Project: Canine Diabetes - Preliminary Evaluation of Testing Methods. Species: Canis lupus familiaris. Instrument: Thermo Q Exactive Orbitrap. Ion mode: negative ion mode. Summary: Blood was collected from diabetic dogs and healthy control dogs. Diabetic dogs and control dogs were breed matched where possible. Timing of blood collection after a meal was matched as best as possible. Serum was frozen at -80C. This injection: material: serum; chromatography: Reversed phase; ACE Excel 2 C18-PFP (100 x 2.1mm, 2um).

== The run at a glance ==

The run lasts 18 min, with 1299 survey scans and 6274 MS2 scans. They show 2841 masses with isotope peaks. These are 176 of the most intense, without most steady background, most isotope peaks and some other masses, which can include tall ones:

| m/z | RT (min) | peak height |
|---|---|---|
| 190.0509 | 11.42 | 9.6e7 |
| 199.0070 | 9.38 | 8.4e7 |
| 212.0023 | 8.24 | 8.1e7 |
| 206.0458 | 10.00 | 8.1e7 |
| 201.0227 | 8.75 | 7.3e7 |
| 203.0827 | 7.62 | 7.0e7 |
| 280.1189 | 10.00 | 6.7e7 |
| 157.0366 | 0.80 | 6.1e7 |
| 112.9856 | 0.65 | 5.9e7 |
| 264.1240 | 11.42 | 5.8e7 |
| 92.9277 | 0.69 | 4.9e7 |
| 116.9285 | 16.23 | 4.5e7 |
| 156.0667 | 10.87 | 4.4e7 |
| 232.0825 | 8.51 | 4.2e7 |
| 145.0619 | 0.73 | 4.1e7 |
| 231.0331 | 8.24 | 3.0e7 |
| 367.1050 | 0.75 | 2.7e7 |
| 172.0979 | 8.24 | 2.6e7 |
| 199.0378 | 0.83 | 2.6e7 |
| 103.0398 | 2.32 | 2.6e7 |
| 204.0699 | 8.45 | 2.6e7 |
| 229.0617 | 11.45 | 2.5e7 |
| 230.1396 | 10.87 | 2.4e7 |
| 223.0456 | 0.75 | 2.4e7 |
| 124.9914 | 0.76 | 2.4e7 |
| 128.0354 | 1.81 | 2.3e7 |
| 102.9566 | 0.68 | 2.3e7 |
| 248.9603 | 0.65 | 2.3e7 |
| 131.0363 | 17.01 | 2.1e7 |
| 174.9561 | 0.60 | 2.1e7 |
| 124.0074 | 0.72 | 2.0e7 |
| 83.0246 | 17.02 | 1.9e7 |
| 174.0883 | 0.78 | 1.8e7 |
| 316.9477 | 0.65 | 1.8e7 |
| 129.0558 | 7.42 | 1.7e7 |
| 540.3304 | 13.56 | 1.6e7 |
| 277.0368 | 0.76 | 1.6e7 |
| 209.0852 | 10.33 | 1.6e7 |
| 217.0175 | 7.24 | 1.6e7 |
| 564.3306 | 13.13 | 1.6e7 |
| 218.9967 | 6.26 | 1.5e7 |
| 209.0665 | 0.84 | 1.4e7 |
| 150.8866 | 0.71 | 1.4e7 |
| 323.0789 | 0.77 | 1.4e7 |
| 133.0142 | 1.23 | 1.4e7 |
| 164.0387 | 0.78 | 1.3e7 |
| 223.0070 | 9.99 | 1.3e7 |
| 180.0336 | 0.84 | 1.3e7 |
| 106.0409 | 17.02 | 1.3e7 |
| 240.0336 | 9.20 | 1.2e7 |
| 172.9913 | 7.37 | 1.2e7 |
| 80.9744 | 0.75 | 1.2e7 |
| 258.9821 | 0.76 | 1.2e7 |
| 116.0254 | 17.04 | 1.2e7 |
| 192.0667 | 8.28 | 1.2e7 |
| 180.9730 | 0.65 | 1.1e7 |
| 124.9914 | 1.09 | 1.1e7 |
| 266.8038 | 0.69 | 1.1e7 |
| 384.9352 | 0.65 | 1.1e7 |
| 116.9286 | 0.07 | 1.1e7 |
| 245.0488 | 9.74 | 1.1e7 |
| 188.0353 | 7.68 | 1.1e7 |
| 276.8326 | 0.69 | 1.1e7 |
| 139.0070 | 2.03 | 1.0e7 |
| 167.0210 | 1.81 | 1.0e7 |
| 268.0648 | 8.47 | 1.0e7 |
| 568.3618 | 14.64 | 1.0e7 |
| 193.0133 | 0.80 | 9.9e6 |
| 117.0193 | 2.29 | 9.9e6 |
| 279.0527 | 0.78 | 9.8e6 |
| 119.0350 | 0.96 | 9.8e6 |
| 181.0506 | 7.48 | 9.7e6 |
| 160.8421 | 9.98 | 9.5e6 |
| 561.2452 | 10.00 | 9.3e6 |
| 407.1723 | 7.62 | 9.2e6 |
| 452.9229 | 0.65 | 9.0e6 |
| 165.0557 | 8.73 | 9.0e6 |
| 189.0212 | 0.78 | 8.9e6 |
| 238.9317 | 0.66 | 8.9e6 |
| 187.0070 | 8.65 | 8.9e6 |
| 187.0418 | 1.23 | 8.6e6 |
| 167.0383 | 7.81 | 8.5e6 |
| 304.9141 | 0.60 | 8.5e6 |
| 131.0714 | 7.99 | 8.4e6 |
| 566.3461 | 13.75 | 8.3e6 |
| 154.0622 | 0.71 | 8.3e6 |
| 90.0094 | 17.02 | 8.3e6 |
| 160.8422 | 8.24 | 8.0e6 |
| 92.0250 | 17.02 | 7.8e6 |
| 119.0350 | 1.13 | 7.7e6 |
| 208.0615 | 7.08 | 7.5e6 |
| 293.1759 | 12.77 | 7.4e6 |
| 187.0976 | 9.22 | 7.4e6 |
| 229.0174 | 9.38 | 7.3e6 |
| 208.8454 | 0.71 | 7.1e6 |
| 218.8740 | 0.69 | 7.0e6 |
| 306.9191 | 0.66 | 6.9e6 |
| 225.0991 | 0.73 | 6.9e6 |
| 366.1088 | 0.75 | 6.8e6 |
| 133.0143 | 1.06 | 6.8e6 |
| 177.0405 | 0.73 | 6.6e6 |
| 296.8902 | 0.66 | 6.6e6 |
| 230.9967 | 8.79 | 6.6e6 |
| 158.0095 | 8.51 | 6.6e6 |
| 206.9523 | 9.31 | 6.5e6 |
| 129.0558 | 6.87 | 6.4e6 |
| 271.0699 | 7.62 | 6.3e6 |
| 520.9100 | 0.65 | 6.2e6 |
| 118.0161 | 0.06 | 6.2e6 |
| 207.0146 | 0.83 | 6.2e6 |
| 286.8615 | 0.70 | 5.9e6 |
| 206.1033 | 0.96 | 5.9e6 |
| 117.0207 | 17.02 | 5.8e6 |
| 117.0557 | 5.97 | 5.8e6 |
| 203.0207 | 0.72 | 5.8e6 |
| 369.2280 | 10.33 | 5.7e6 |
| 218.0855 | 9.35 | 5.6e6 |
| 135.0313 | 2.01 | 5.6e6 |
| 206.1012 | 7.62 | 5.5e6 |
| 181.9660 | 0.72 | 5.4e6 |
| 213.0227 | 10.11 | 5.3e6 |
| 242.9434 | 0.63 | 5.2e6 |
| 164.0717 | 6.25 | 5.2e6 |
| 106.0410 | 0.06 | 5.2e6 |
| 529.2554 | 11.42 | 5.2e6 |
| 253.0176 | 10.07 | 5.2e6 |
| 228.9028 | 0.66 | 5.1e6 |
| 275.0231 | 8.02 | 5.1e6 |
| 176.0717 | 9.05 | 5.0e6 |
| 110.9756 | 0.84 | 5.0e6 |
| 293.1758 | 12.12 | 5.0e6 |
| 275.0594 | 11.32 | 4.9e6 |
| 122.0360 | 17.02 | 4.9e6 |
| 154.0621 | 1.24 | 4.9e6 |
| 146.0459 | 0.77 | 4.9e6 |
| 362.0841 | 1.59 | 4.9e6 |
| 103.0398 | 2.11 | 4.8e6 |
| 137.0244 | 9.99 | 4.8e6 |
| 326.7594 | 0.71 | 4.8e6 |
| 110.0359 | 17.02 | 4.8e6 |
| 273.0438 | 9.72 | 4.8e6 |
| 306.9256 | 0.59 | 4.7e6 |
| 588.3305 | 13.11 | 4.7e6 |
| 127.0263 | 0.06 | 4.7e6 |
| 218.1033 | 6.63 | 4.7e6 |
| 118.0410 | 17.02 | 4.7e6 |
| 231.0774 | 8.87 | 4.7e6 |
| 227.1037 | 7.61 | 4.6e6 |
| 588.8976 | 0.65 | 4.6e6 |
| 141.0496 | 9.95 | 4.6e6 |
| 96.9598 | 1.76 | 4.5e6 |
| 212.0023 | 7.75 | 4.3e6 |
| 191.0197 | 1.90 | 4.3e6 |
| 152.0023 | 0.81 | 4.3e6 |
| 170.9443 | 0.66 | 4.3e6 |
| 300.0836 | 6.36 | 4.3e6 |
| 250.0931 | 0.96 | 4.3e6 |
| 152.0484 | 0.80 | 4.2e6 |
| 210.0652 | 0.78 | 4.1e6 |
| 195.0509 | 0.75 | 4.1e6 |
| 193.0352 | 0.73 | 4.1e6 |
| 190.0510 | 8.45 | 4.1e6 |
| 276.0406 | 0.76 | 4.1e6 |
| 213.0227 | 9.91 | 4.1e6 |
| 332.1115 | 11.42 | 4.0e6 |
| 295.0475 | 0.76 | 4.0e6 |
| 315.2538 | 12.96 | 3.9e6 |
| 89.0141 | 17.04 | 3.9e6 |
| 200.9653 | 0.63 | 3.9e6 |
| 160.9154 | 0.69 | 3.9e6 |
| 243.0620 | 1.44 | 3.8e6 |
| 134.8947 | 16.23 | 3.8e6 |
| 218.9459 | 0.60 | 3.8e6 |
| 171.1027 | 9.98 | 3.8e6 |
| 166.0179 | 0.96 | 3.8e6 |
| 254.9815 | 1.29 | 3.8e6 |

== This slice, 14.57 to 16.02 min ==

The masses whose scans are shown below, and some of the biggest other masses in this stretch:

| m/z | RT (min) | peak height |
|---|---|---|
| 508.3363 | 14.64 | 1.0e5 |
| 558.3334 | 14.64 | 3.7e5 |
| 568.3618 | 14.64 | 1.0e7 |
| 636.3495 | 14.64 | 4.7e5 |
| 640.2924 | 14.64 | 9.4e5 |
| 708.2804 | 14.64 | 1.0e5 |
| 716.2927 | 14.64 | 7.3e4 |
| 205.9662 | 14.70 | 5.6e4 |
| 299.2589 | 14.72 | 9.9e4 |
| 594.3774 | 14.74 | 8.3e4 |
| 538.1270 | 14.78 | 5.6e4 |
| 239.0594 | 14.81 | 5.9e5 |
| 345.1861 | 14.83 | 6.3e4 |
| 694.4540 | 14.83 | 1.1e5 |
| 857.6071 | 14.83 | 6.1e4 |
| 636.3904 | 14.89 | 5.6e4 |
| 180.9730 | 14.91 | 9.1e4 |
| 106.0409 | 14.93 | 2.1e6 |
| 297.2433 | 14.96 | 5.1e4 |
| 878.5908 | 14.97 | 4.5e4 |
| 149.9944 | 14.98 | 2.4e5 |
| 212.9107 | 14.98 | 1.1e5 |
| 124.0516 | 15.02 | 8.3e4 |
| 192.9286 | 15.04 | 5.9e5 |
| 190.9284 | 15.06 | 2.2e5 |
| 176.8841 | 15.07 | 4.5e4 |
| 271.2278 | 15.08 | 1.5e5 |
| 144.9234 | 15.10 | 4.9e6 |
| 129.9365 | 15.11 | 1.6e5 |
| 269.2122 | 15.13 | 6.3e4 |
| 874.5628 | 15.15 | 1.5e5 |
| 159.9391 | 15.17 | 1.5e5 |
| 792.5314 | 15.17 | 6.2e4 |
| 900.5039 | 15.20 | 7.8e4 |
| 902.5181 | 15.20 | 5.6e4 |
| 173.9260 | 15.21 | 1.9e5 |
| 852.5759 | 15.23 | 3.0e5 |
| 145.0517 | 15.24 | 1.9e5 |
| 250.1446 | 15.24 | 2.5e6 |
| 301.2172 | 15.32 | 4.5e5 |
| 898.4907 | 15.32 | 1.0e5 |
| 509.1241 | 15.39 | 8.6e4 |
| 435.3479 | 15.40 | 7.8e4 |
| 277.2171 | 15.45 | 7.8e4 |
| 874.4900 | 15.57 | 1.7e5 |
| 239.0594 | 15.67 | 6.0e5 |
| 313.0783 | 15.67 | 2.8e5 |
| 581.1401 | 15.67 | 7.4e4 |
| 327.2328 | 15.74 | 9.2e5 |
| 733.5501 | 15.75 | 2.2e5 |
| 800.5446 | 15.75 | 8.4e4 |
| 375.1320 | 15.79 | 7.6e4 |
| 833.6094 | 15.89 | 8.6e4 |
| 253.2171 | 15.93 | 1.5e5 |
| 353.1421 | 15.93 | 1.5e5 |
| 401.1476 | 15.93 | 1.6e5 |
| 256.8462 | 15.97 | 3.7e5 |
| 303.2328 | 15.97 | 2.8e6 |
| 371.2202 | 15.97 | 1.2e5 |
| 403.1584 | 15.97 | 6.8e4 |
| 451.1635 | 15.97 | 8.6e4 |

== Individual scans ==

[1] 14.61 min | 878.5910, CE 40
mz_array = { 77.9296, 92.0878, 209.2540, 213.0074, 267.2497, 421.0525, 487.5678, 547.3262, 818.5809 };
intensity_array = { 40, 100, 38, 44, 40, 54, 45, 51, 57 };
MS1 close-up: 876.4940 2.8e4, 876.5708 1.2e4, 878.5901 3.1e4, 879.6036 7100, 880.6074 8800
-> Best ion formula, uncertain: C49H85NO10P-.

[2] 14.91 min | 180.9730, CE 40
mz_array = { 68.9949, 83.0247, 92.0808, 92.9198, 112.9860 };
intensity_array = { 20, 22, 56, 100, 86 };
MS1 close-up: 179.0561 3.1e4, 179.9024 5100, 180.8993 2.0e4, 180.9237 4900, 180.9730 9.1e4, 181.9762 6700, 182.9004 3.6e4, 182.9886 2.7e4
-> Best ion formula, uncertain: C3HF3NaO4-. Another ion of the same compound would help confirm this. Some main peaks are unassigned, so the spectrum may be mixed.

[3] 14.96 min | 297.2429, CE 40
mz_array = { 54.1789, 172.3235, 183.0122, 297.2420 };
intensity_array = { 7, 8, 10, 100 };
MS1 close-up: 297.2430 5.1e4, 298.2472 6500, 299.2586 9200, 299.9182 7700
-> Best ion formula, uncertain: C18H33O3-. This scan alone may not settle the call.

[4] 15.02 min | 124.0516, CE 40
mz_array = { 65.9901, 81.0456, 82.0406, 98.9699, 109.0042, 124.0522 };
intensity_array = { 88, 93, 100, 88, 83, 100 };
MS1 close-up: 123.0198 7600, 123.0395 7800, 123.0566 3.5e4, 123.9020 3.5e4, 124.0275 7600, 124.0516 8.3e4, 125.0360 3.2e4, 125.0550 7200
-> C5H6N3O-; most likely C5H7N3O as [M-H]-. No structure assigned.

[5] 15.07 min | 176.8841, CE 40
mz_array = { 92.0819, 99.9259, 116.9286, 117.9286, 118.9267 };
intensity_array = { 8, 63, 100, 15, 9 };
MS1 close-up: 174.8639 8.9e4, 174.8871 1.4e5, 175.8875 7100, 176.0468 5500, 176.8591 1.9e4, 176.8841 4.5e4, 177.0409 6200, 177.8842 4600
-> Reads as inorganic or metal-containing ion. Confidence 0.80.

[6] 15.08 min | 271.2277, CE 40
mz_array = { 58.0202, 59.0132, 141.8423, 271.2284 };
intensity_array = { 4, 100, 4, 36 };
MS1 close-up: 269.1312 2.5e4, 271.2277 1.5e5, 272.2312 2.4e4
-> Composition C16H31O3-; not identified further. Confidence 0.92.

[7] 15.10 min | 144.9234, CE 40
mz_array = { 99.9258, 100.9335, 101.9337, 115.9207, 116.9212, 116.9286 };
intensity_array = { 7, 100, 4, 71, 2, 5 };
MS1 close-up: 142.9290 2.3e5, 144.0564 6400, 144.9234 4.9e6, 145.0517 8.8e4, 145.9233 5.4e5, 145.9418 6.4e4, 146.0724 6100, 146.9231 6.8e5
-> Reads as inorganic or metal-containing ion. Confidence 0.80.

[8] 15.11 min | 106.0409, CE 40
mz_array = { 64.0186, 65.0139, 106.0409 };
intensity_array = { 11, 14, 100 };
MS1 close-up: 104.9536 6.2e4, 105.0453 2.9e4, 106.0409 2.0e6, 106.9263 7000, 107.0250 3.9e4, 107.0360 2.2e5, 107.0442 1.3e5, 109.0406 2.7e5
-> C5H4N3-; most likely C5H5N3 as [M-H]-. No structure assigned. Confidence 0.98.
Structure candidates for C5H5N3 [M-H]-, most likely first:
  6% 2-(1-aminoethylidene)propanedinitrile, CC(N)=C(C#N)C#N
  5% CC(CC#N)=NC#N (in silico)
  89% other

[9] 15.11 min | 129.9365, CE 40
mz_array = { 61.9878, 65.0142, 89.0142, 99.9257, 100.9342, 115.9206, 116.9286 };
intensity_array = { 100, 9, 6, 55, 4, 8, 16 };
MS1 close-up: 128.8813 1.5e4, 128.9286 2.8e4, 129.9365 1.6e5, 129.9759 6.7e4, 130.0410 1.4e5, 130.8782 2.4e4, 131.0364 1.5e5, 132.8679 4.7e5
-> Reads as inorganic or metal-containing ion. Confidence 0.80. The spectrum may be mixed.

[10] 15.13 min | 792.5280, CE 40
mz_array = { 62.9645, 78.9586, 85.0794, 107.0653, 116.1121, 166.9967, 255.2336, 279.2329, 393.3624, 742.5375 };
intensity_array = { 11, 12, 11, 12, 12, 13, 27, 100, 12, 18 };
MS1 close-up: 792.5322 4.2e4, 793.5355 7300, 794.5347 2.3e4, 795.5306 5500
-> C42H80ClNO8P-; most likely C42H80NO8P as [M+Cl]-. No structure assigned. Confidence 0.90. Class: Glycerophospholipids.

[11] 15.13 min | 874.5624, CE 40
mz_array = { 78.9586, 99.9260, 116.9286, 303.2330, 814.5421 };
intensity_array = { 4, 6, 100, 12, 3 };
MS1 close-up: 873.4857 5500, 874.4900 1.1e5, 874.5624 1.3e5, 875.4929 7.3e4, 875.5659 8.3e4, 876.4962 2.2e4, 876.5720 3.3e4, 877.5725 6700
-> Best ion formula, uncertain: C49H81NO10P-. Some main peaks are unassigned, so the spectrum may be mixed.

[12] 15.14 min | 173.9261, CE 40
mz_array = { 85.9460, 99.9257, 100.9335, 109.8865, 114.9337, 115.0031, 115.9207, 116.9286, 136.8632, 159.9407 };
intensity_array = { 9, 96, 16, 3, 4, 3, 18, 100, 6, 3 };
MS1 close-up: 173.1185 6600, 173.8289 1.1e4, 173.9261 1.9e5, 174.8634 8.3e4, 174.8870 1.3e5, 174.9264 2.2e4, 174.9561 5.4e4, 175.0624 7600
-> Reads as inorganic or metal-containing ion. Confidence 0.80.

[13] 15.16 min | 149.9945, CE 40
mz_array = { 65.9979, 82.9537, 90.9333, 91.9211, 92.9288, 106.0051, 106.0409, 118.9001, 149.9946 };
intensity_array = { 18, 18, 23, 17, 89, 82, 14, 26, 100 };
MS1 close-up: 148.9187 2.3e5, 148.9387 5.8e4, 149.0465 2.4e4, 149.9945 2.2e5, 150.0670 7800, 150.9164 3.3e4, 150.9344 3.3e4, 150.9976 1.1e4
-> Reads as inorganic or metal-containing ion. Confidence 0.80.

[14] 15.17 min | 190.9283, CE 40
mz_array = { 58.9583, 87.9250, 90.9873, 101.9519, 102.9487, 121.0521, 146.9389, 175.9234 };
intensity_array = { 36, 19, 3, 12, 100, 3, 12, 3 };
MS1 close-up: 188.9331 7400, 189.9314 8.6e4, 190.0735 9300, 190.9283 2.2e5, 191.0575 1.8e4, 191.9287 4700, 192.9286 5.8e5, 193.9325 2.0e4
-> Reads as inorganic or metal-containing ion. Confidence 0.80.

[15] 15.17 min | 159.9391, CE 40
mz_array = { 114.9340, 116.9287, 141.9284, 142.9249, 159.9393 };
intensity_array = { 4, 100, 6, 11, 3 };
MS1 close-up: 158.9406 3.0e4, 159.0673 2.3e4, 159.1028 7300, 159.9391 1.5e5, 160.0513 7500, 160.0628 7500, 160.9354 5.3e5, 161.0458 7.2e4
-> Reads as inorganic or metal-containing ion. Confidence 0.80.

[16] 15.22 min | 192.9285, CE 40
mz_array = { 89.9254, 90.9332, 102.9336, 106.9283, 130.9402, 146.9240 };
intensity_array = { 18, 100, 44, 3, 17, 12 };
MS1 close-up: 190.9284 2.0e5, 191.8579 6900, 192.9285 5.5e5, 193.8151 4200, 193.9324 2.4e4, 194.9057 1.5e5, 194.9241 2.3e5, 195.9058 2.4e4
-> Reads as inorganic or metal-containing ion. Confidence 0.80.

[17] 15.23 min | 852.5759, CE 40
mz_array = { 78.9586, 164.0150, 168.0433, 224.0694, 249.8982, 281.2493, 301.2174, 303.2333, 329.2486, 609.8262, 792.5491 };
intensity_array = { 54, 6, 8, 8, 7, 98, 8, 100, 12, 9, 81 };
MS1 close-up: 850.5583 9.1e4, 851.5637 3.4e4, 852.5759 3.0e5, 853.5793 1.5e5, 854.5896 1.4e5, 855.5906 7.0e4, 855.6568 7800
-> C47H83NO10P-; most likely C46H82NO8P as [M+HCOO]-. No structure assigned. Confidence 0.99. Class: Glycerophospholipids.

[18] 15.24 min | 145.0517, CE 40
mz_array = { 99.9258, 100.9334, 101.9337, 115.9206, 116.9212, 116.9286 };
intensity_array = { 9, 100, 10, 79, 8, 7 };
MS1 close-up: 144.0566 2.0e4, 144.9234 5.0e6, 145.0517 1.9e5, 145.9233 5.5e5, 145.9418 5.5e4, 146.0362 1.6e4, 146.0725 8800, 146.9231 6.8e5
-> Reads as inorganic or metal-containing ion. Confidence 0.80. The spectrum may be mixed.

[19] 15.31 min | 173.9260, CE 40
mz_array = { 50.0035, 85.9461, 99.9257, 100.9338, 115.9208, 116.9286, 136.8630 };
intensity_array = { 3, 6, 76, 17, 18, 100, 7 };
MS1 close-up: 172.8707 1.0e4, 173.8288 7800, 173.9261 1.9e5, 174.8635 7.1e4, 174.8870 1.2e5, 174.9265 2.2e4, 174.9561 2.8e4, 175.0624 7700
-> Reads as inorganic or metal-containing ion. Confidence 0.80.

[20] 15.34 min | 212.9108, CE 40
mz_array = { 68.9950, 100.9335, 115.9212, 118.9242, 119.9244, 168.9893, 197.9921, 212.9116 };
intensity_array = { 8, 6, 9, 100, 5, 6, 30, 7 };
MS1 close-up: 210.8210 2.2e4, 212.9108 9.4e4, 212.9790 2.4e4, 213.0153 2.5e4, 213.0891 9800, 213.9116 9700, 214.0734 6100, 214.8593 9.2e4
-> Reads as inorganic or metal-containing ion. Confidence 0.80.

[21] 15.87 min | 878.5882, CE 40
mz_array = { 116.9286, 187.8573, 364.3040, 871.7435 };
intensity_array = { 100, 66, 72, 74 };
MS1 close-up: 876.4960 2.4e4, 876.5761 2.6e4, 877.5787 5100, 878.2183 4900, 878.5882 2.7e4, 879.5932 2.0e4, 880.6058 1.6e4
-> Best ion formula, uncertain: C47H86NNaO10P-. Another ion of the same compound would help confirm this. Some main peaks are unassigned, so the spectrum may be mixed.

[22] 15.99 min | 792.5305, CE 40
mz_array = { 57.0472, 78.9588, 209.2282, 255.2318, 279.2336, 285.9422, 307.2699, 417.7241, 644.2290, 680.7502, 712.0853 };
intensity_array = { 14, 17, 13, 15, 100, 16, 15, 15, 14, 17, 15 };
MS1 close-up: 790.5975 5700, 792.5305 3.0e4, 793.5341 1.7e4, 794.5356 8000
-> A weak lead: PC 34:2, C42H80NO8P, [M+Cl]-. Confidence 0.61.

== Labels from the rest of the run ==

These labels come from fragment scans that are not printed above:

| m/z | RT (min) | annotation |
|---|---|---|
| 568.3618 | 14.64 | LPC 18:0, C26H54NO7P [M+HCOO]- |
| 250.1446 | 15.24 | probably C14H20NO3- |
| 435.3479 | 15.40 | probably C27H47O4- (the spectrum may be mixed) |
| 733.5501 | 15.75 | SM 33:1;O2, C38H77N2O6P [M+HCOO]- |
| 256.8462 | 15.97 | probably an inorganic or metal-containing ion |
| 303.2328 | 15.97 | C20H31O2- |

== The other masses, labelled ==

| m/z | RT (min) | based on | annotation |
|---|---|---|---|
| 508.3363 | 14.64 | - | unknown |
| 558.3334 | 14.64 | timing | probably [M+Cl]- of the molecule that gives 568.3618 (LPC 18:0) |
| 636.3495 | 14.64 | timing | probably [M+HCOO+HCOONa]- of the molecule that gives 568.3618 (LPC 18:0) |
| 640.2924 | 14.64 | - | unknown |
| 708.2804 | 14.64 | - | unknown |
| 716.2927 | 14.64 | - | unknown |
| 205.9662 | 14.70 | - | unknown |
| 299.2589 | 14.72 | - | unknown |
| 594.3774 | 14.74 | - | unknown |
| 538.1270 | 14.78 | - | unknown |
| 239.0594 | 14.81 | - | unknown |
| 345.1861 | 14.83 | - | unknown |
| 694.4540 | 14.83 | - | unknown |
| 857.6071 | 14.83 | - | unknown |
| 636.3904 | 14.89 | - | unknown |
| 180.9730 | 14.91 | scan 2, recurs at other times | tentatively C3HF3NaO4- (the spectrum may be mixed) (perhaps background, or a peak's tail) |
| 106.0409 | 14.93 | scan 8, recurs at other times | probably C5H5N3 [M-H]- (perhaps background, or a peak's tail) |
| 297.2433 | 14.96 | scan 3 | tentatively C18H33O3- |
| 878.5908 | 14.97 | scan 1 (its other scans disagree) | tentatively C49H85NO10P- |
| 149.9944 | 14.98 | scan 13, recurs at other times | probably an inorganic or metal-containing ion (perhaps background, or a peak's tail) |
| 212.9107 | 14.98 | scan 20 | probably an inorganic or metal-containing ion |
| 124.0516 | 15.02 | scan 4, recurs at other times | probably C5H7N3O [M-H]- (perhaps background, or a peak's tail) |
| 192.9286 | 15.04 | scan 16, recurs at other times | probably an inorganic or metal-containing ion (perhaps background, or a peak's tail) |
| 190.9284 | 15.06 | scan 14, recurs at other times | probably an inorganic or metal-containing ion (perhaps background, or a peak's tail) |
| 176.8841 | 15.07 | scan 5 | probably an inorganic or metal-containing ion |
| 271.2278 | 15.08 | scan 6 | C16H31O3- |
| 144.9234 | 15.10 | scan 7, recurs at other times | probably an inorganic or metal-containing ion (perhaps background, or a peak's tail) |
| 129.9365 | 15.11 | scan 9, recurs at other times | probably an inorganic or metal-containing ion (perhaps background, or a peak's tail) |
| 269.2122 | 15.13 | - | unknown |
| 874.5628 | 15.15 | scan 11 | tentatively C49H81NO10P- (the spectrum may be mixed) |
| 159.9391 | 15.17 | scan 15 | probably an inorganic or metal-containing ion |
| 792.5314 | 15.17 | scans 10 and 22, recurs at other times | tentatively PC 34:2, C42H80NO8P [M+Cl]- (perhaps background, or a peak's tail) |
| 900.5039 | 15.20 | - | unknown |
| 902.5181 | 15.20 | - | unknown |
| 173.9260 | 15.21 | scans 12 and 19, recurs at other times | probably an inorganic or metal-containing ion (perhaps background, or a peak's tail) |
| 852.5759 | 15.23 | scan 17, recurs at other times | probably C46H82NO8P [M+HCOO]- (perhaps background, or a peak's tail) |
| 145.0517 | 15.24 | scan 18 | probably an inorganic or metal-containing ion |
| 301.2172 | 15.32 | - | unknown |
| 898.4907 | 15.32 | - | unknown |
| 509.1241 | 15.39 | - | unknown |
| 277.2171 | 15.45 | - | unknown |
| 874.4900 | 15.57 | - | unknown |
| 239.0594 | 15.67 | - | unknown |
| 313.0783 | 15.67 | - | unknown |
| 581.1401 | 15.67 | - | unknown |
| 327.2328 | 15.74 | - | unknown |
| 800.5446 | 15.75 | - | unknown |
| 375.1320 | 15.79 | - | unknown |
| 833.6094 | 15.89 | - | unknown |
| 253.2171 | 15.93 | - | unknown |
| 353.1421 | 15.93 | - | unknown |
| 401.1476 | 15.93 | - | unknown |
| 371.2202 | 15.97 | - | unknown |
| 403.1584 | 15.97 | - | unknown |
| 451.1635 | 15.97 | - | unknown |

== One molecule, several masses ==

- At 14.64 min, 3 masses probably come from one molecule, LPC 18:0 (C26H54NO7P): 568.3618 [M+HCOO]-, 558.3334 [M+Cl]- and 636.3495 [M+HCOO+HCOONa]-.